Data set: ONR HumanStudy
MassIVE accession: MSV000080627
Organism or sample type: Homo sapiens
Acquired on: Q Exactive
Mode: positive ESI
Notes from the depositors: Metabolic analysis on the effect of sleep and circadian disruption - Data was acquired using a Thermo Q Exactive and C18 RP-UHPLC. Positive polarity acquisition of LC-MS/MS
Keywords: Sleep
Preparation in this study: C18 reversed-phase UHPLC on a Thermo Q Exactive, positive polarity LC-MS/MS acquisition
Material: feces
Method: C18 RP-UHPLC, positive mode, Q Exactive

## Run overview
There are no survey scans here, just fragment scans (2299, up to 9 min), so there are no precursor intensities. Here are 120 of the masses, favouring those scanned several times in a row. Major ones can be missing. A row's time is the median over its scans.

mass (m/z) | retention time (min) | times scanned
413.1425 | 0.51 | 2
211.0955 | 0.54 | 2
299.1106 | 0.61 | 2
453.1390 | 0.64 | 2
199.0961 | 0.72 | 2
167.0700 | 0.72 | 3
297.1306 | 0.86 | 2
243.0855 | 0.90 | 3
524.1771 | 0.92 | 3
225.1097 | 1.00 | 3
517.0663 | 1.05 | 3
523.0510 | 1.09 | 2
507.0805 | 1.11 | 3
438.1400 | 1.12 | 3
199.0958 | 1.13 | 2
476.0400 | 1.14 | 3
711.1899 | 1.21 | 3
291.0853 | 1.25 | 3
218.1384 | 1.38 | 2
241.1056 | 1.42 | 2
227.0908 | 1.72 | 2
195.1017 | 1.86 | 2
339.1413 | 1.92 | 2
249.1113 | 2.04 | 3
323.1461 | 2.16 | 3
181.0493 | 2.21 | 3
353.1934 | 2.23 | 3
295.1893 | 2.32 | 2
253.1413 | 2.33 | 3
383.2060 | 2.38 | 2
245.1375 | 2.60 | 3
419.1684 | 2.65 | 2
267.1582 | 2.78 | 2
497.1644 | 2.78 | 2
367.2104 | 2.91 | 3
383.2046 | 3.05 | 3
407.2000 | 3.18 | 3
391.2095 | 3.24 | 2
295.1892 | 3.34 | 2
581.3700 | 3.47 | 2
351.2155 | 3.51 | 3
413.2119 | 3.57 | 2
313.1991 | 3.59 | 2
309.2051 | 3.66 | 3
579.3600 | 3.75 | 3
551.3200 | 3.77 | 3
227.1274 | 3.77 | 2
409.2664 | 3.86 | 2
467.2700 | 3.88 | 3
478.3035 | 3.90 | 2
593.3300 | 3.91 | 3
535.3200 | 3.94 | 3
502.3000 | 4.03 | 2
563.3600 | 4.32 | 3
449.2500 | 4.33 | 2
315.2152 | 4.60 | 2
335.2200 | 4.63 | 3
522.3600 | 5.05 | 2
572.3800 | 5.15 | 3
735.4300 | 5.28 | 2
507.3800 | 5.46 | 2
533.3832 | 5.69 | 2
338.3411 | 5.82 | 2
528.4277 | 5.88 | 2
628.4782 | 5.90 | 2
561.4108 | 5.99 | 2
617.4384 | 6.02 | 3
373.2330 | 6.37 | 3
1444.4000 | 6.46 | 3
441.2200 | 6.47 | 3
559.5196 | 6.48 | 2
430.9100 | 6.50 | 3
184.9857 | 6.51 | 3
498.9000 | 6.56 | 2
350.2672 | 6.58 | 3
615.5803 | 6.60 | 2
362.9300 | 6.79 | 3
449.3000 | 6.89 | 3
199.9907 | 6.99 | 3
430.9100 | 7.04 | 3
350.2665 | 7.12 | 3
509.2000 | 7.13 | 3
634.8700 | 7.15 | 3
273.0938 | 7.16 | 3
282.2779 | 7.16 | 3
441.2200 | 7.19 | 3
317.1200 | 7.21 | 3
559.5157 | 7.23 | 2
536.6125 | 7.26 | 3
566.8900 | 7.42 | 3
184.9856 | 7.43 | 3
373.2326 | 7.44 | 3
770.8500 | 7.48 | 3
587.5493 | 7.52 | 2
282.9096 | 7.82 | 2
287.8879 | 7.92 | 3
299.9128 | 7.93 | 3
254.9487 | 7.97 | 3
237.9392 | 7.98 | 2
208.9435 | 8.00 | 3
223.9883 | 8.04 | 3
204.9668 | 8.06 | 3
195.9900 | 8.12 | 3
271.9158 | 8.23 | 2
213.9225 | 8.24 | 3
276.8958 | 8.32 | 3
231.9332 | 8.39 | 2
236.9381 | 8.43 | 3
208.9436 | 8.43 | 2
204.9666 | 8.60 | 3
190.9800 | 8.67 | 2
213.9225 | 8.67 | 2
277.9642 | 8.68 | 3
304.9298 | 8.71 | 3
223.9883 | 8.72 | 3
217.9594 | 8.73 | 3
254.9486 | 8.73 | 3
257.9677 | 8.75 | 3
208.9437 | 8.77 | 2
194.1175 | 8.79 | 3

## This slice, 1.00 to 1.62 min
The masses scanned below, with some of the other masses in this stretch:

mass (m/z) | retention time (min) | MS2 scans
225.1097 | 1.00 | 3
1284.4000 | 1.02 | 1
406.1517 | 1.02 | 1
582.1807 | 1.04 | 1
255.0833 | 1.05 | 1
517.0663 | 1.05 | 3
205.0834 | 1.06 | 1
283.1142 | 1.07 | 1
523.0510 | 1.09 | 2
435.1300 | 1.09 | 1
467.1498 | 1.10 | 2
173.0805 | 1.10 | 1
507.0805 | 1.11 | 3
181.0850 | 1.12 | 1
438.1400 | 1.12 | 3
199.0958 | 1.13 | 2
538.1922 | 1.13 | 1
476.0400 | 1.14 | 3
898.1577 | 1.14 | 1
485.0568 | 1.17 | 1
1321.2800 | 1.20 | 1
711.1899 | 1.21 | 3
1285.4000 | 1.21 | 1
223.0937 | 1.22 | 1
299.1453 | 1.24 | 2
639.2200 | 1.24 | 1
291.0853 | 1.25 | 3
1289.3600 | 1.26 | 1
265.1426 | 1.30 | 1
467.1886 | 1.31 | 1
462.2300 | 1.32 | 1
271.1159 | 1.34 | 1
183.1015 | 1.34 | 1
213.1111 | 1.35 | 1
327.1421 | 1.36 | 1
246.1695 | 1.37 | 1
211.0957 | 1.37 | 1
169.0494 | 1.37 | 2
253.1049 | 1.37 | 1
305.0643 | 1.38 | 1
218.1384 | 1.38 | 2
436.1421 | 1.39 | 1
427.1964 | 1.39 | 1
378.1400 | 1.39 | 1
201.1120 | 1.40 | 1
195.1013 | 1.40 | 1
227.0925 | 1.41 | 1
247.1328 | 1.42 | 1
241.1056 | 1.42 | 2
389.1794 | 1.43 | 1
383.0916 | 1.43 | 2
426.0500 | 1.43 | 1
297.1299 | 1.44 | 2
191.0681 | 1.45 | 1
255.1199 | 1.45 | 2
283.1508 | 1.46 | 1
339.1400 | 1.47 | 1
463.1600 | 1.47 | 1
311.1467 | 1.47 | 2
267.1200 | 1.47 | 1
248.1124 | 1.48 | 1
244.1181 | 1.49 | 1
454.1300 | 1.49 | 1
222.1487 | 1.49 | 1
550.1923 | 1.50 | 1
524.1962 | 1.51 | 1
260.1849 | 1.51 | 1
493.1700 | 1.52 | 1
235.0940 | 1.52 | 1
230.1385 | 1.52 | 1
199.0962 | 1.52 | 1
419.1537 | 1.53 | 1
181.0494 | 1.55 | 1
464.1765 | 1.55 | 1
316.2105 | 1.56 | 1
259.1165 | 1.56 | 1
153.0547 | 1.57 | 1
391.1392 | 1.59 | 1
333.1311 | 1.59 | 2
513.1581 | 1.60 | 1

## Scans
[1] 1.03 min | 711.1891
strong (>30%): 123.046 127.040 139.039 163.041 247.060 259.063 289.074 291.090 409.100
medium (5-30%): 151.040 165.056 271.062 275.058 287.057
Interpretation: Best ion formula, uncertain: C35H35O16+. This scan alone may not settle the call. (p = 0.76)

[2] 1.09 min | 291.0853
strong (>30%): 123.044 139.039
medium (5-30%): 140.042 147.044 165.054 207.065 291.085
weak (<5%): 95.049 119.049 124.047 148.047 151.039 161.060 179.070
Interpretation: Fragments: 147.044 C9H7O2+, 139.039 C7H7O3+, 123.044 C7H7O2+. C15H14O6, seen as [M+H]+. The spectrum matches epicatechin, C1(c2ccc(O)c(O)c2)Oc2cc(O)cc(O)c2CC1O (MSI level 2). The isomer 3`,4,4`,5,7-Pentahydroxyflavan (Oc1cc(O)c2c(c1)OC(c1ccc(O)c(O)c1)CC2O) fits about as well.

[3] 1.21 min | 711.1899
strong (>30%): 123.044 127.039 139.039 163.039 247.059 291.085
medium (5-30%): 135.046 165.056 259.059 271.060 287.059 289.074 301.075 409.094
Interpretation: Peaks explained: 139.039 C7H7O3+, 127.039 C6H7O3+, 123.044 C7H7O2+. C35H35O16+; most likely C35H34O16 as [M+H]+. No structure assigned. (p = 0.96).
Structure candidates for C35H34O16 [M+H]+, most likely first: Oc1cc(O)c2c(c1)OC(c1ccc(O)c(O)c1)C(OC1OCC(O)C(O)C1O)C2c1c(O)cc(O)c2c1OC(c1ccc(O)c(O)c1)C(O)C2 (in silico) (0.16) | Oc1cc(O)c2c(c1)OC(c1ccc(O)c(O)c1)C(O)C2c1c(OC2OCC(O)C(O)C2O)cc(O)c2c1OC(c1ccc(O)c(O)c1)C(O)C2 (0.06) | other (0.78)

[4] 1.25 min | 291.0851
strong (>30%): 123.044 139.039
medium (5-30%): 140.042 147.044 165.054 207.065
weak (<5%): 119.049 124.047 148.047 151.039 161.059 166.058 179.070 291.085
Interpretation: Peaks explained: 139.039 C7H7O3+, 123.044 C7H7O2+. [M+H]+, C15H14O6, Oc1cc(O)c2c(c1)OC(c1ccc(O)c(O)c1)C(O)C2, epicatechin [level 2] The spectrum does not separate it from 3`,4,4`,5,7-Pentahydroxyflavan (Oc1cc(O)c2c(c1)OC(c1ccc(O)c(O)c1)CC2O). Belongs to Phenylpropanoids and polyketides / Flavonoids.

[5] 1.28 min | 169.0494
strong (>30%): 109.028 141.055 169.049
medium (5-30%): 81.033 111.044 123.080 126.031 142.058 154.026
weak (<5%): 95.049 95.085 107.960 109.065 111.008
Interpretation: Assigned ions: 141.055 C7H9O3+, 109.028 C6H5O2+, 81.033 C5H5O+. Composition C8H9O4+; not identified further. (p = 1.00)

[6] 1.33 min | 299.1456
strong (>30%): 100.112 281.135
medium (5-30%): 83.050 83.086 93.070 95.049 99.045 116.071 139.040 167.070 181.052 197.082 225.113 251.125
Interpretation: Losses from the precursor: H2O to 281.135. Small ions: 100.112 C6H14N+, 99.045 C5H7O2+, 93.070 C7H9+, 83.086 C6H11+, 83.050 C5H7O+. Ranked ion formulas (unconfirmed): C10H23N2O8+, score 0.09.

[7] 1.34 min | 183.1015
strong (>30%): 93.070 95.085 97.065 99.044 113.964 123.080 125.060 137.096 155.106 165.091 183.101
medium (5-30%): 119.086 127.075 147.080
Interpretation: Assigned product ions: 165.091 C10H13O2+, 137.096 C9H13O+, 125.060 C7H9O2+, 99.044 C5H7O2+, 97.065 C6H9O+, 93.070 C7H9+. Composition C10H15O3+; not identified further. Possibly formed in the source. (p = 1.00)

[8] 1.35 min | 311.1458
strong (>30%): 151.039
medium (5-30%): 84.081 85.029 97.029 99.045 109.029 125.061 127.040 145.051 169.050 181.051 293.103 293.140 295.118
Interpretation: Small ions: 99.045 C5H7O2+, 97.029 C5H5O2+, 85.029 C4H5O2+, 84.081 C5H10N+.

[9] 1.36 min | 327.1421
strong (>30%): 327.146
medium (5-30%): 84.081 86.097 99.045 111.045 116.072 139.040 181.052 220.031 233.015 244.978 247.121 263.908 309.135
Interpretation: Small ions: 139.040 C7H7O3+, 116.072 C5H10NO2+, 111.045 C6H7O2+, 99.045 C5H7O2+, 84.081 C5H10N+.

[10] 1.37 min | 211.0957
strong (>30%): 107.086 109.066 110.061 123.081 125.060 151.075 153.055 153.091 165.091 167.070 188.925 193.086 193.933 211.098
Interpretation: Fragments: 193.086 C11H13O3+, 167.070 C9H11O3+, 151.075 C9H11O2+, 109.066 C7H9O+. Formula only (level 4): ion C11H15O4+; adduct uncertain.

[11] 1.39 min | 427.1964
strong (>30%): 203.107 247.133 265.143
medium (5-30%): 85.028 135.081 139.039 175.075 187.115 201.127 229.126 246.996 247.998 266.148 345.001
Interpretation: Assigned product ions: 265.143 C15H21O4+, 247.133 C15H19O3+, 203.107 C13H15O2+. C21H31O9+; most likely C21H30O9 as [M+H]+. No structure assigned. (p = 0.93)

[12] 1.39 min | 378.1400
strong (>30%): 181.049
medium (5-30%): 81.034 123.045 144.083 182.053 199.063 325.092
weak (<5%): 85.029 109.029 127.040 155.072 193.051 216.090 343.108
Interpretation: Fragment formulas: 325.092 C15H17O8+, 181.049 C9H9O4+, 123.045 C7H7O2+, 81.034 C5H5O+. C15H24NO10+; most likely C15H20O10 as [M+NH4]+. No structure assigned. (p = 0.97).
Structure candidates for C15H20O10 [M+NH4]+, most likely first: COc1cc(C(=O)OCC2OC(O)C(O)C(O)C2O)cc(OC)c1O (0.13) | other (0.87)

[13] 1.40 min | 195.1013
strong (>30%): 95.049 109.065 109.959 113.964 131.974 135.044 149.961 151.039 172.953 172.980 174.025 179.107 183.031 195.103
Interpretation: Composition C11H15O3+; not identified further. This scan alone may not settle the call. Some main peaks are unassigned, so the spectrum may be mixed.

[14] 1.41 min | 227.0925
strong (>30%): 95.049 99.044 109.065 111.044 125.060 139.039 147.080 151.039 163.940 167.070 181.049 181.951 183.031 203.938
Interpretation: C11H15O5+; most likely C11H14O5 as [M+H]+. No structure assigned. This scan alone may not settle the call. (p = 0.82)

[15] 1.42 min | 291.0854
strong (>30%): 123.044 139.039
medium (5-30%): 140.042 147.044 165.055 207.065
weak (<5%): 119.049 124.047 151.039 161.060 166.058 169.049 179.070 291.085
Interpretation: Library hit: epicatechin; C15H14O6; [M+H]+; Oc1cc(O)c2c(c1)OC(c1ccc(O)c(O)c1)C(O)C2. Alternative with the same formula: 3`,4,4`,5,7-Pentahydroxyflavan (Oc1cc(O)c2c(c1)OC(c1ccc(O)c(O)c1)CC2O). Class: Phenylpropanoids and polyketides > Flavonoids.

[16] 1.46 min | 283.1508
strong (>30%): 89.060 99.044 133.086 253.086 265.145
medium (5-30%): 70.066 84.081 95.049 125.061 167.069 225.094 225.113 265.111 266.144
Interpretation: Small ions: 89.060 C4H9O2+, 84.081 C5H10N+, 70.066 C4H8N+.

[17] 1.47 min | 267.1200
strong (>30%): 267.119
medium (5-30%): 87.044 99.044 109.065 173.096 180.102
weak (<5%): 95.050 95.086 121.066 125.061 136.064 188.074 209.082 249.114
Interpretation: Fragments: 109.065 C7H9O+, 99.044 C5H7O2+, 87.044 C4H7O2+. Best ion formula, uncertain: C12H20NaO5+. (p = 0.57).
Structure candidates for C12H20O5 [M+Na]+, most likely first: COC(=O)CCC1(C(=O)O)CCOC(C)(C)C1 (0.14) | other (0.86)

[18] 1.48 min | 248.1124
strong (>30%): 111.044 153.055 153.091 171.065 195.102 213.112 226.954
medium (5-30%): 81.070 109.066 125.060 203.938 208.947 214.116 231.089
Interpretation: Best ion formula, uncertain: C10H18NO6+. This ion alone may not settle the call. (p = 0.60)

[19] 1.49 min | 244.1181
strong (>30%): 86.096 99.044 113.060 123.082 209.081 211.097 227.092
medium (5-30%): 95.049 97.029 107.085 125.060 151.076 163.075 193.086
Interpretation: Elutes with scan 14, and together they fit one molecule, C11H14O5, as [M+H]+ there and [M+NH4]+ here. That would make the ion C11H18NO5+.

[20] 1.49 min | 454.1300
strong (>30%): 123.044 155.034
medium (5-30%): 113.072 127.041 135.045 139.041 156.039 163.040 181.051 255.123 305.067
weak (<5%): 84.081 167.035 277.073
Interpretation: Small ions: 113.072 C5H9N2O+. Ranked ion formulas (unconfirmed): C19H24N3O8S+, score 0.09.

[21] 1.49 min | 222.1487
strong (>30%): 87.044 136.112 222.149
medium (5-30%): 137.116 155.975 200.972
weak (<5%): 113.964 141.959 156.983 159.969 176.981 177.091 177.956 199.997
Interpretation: Best ion formula, uncertain: C13H20NO2+. This scan alone may not settle the call. (p = 0.90)

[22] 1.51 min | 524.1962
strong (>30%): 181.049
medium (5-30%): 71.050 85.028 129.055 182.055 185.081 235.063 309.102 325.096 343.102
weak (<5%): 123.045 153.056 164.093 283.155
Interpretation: Peaks explained: 185.081 C9H13O4+, 181.049 C9H9O4+. C21H34NO14+; most likely C21H30O14 as [M+NH4]+. No structure assigned. (p = 0.80)

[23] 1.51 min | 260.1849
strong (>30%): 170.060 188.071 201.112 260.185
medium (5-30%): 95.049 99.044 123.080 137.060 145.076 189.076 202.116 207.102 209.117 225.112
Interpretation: Losses from the precursor: C3H9N to 201.112.

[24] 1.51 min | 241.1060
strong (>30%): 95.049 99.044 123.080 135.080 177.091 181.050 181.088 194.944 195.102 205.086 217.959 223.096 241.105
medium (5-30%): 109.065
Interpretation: Losses from the precursor: H2O to 223.096, CH2O2 to 195.102, CH2O2 + H2O to 177.091, C6H10O4 to 95.049. Best ion formula, uncertain: C12H17O5+. This scan alone may not settle the call. (p = 0.74)

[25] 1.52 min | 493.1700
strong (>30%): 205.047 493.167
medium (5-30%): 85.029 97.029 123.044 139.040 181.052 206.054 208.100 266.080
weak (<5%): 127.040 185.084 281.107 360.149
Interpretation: Best ion formula, uncertain: C22H30NaO11+. This scan alone may not settle the call. (p = 0.64).
Structure candidates for C22H30O11 [M+Na]+, most likely first: COc1cc(C(O)C(CO)Oc2c(OC)cc(C(O)C(O)CO)cc2OC)cc(OC)c1O (in silico) (0.10) | other (0.90)

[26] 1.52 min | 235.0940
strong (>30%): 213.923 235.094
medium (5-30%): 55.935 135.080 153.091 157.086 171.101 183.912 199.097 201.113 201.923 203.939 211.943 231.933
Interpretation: Fragment formulas: 199.097 C10H15O4+, 171.101 C9H15O3+, 157.086 C8H13O3+. C11H16NaO4+; most likely C11H16O4 as [M+Na]+. No structure assigned.

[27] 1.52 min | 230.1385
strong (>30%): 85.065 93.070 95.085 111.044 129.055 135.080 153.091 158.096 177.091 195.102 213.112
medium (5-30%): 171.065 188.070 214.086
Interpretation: Appears at about the same time as scan 26, and the two masses fit one molecule, C11H16O4, as [M+Na]+ there and [M+NH4]+ here. That would make the ion C11H20NO4+.

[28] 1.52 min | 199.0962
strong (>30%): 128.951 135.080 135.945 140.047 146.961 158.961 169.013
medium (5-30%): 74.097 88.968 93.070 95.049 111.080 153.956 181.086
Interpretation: Losses from the precursor: H2O to 181.086. Composition C10H15O4+; not identified further. This scan alone may not settle the call. Some main peaks are unassigned, so the spectrum may be mixed.

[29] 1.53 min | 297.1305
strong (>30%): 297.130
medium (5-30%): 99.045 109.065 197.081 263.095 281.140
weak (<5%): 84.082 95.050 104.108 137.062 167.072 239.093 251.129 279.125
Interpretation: Small ions: 104.108 C5H14NO+, 99.045 C5H7O2+, 95.050 C6H7O+, 84.082 C5H10N+.

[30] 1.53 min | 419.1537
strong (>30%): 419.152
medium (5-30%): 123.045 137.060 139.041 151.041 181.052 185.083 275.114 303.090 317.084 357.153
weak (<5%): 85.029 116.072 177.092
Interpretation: Small ions: 116.072 C5H10NO2+, 85.029 C4H5O2+.

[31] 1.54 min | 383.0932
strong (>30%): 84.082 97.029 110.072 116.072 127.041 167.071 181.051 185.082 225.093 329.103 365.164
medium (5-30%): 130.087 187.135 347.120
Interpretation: Small ions: 130.087 C6H12NO2+, 116.072 C5H10NO2+, 84.082 C5H10N+.

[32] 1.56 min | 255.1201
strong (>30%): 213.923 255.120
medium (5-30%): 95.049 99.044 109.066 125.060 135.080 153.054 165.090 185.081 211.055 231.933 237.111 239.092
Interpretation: Losses from the precursor: H2O to 237.111. Best ion formula, uncertain: C11H20NaO5+. This scan alone may not settle the call.

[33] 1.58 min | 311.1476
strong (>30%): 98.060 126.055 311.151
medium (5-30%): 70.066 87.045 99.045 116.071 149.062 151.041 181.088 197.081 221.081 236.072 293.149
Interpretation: Small ions: 116.071 C5H10NO2+, 99.045 C5H7O2+, 87.045 C4H7O2+, 70.066 C4H8N+.

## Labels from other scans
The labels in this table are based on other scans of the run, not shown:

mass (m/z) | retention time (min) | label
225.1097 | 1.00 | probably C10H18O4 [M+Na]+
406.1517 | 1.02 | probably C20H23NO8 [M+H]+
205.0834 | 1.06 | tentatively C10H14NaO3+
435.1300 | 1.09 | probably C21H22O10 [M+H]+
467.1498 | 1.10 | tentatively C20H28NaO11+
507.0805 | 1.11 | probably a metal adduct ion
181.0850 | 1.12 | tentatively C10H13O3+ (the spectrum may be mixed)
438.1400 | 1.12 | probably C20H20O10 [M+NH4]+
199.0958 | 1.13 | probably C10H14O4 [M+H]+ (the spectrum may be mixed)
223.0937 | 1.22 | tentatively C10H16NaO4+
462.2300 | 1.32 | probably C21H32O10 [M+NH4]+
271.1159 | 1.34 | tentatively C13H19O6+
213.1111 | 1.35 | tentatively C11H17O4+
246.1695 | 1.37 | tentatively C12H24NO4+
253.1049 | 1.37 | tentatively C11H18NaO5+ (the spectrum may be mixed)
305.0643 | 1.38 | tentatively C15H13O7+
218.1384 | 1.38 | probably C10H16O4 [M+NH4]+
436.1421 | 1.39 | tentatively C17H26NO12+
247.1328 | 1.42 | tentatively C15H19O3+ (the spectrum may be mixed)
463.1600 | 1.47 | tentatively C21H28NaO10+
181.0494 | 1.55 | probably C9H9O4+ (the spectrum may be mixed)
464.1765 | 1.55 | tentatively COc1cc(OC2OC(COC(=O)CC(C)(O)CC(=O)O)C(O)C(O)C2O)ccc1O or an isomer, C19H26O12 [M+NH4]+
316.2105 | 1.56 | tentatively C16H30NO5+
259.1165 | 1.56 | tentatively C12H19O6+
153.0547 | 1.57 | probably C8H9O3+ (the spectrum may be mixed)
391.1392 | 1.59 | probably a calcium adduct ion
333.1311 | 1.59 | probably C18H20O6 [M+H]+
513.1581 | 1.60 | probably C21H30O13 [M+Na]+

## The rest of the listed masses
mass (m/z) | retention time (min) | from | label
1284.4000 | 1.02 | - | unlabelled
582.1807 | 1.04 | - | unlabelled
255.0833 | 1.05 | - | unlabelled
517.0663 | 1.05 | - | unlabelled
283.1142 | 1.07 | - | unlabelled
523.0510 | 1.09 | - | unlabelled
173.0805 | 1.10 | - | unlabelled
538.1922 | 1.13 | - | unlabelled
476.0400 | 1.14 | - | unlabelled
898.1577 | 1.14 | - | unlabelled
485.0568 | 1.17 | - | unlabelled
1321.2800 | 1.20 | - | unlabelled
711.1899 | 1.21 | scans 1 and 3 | probably C35H34O16 [M+H]+
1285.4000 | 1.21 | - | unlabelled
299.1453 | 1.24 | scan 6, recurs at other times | unlabelled (perhaps background, or a peak's tail)
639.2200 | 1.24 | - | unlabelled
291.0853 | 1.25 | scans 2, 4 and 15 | putatively epicatechin or an isomer, C15H14O6 [M+H]+
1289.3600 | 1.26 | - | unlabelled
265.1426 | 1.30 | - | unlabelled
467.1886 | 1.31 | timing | probably [M+Na]+ of the molecule that gives 462.2300 (C21H32O10)
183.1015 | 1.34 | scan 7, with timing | probably [M+H-H2O]+ of the molecule that gives 218.1384 (C10H16O4)
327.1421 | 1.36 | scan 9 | unlabelled
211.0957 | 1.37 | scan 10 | C11H15O4+
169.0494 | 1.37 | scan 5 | C8H9O4+
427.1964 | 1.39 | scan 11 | probably C21H30O9 [M+H]+
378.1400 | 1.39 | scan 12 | probably C15H20O10 [M+NH4]+
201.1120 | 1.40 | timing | probably [M+H]+ of the molecule that gives 218.1384 (C10H16O4)
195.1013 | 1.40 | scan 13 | probably C11H15O3+ (the spectrum may be mixed)
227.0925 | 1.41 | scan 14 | probably C11H14O5 [M+H]+
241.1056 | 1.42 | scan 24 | tentatively C12H17O5+
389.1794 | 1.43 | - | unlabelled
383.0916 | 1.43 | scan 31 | unlabelled
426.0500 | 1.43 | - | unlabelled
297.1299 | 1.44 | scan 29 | unlabelled
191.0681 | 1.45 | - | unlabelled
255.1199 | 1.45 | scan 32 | tentatively C11H20NaO5+
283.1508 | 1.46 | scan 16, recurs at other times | unlabelled (perhaps background, or a peak's tail)
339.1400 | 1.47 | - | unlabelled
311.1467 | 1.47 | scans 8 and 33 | unlabelled
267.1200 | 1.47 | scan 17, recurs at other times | tentatively C12H20NaO5+ (perhaps background, or a peak's tail)
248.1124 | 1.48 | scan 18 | tentatively C10H18NO6+
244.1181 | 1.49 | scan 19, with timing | probably [M+NH4]+ of the molecule that gives 227.0925 (C11H14O5)
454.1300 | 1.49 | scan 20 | unlabelled
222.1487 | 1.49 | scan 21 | tentatively C13H20NO2+
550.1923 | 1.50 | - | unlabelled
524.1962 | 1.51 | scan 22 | probably C21H30O14 [M+NH4]+
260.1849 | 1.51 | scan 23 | unlabelled
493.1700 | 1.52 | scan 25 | tentatively C22H30NaO11+
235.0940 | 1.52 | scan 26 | probably C11H16O4 [M+Na]+
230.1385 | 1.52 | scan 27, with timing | probably [M+NH4]+ of the molecule that gives 235.0940 (C11H16O4)
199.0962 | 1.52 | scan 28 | probably C10H15O4+ (the spectrum may be mixed)
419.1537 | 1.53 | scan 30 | unlabelled

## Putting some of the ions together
- At 1.32 min, 2 masses probably come from one molecule, C21H32O10: 462.2300 [M+NH4]+ and 467.1886 [M+Na]+.
- At 1.38 min, 3 masses probably come from one molecule, C10H16O4: 218.1384 [M+NH4]+, 201.1120 [M+H]+ and 183.1015 [M+H-H2O]+.
- At 1.41 min, 2 masses probably come from one molecule, C11H14O5: 227.0925 [M+H]+ and 244.1181 [M+NH4]+.
- At 1.52 min, 2 masses probably come from one molecule, C11H16O4: 235.0940 [M+Na]+ and 230.1385 [M+NH4]+.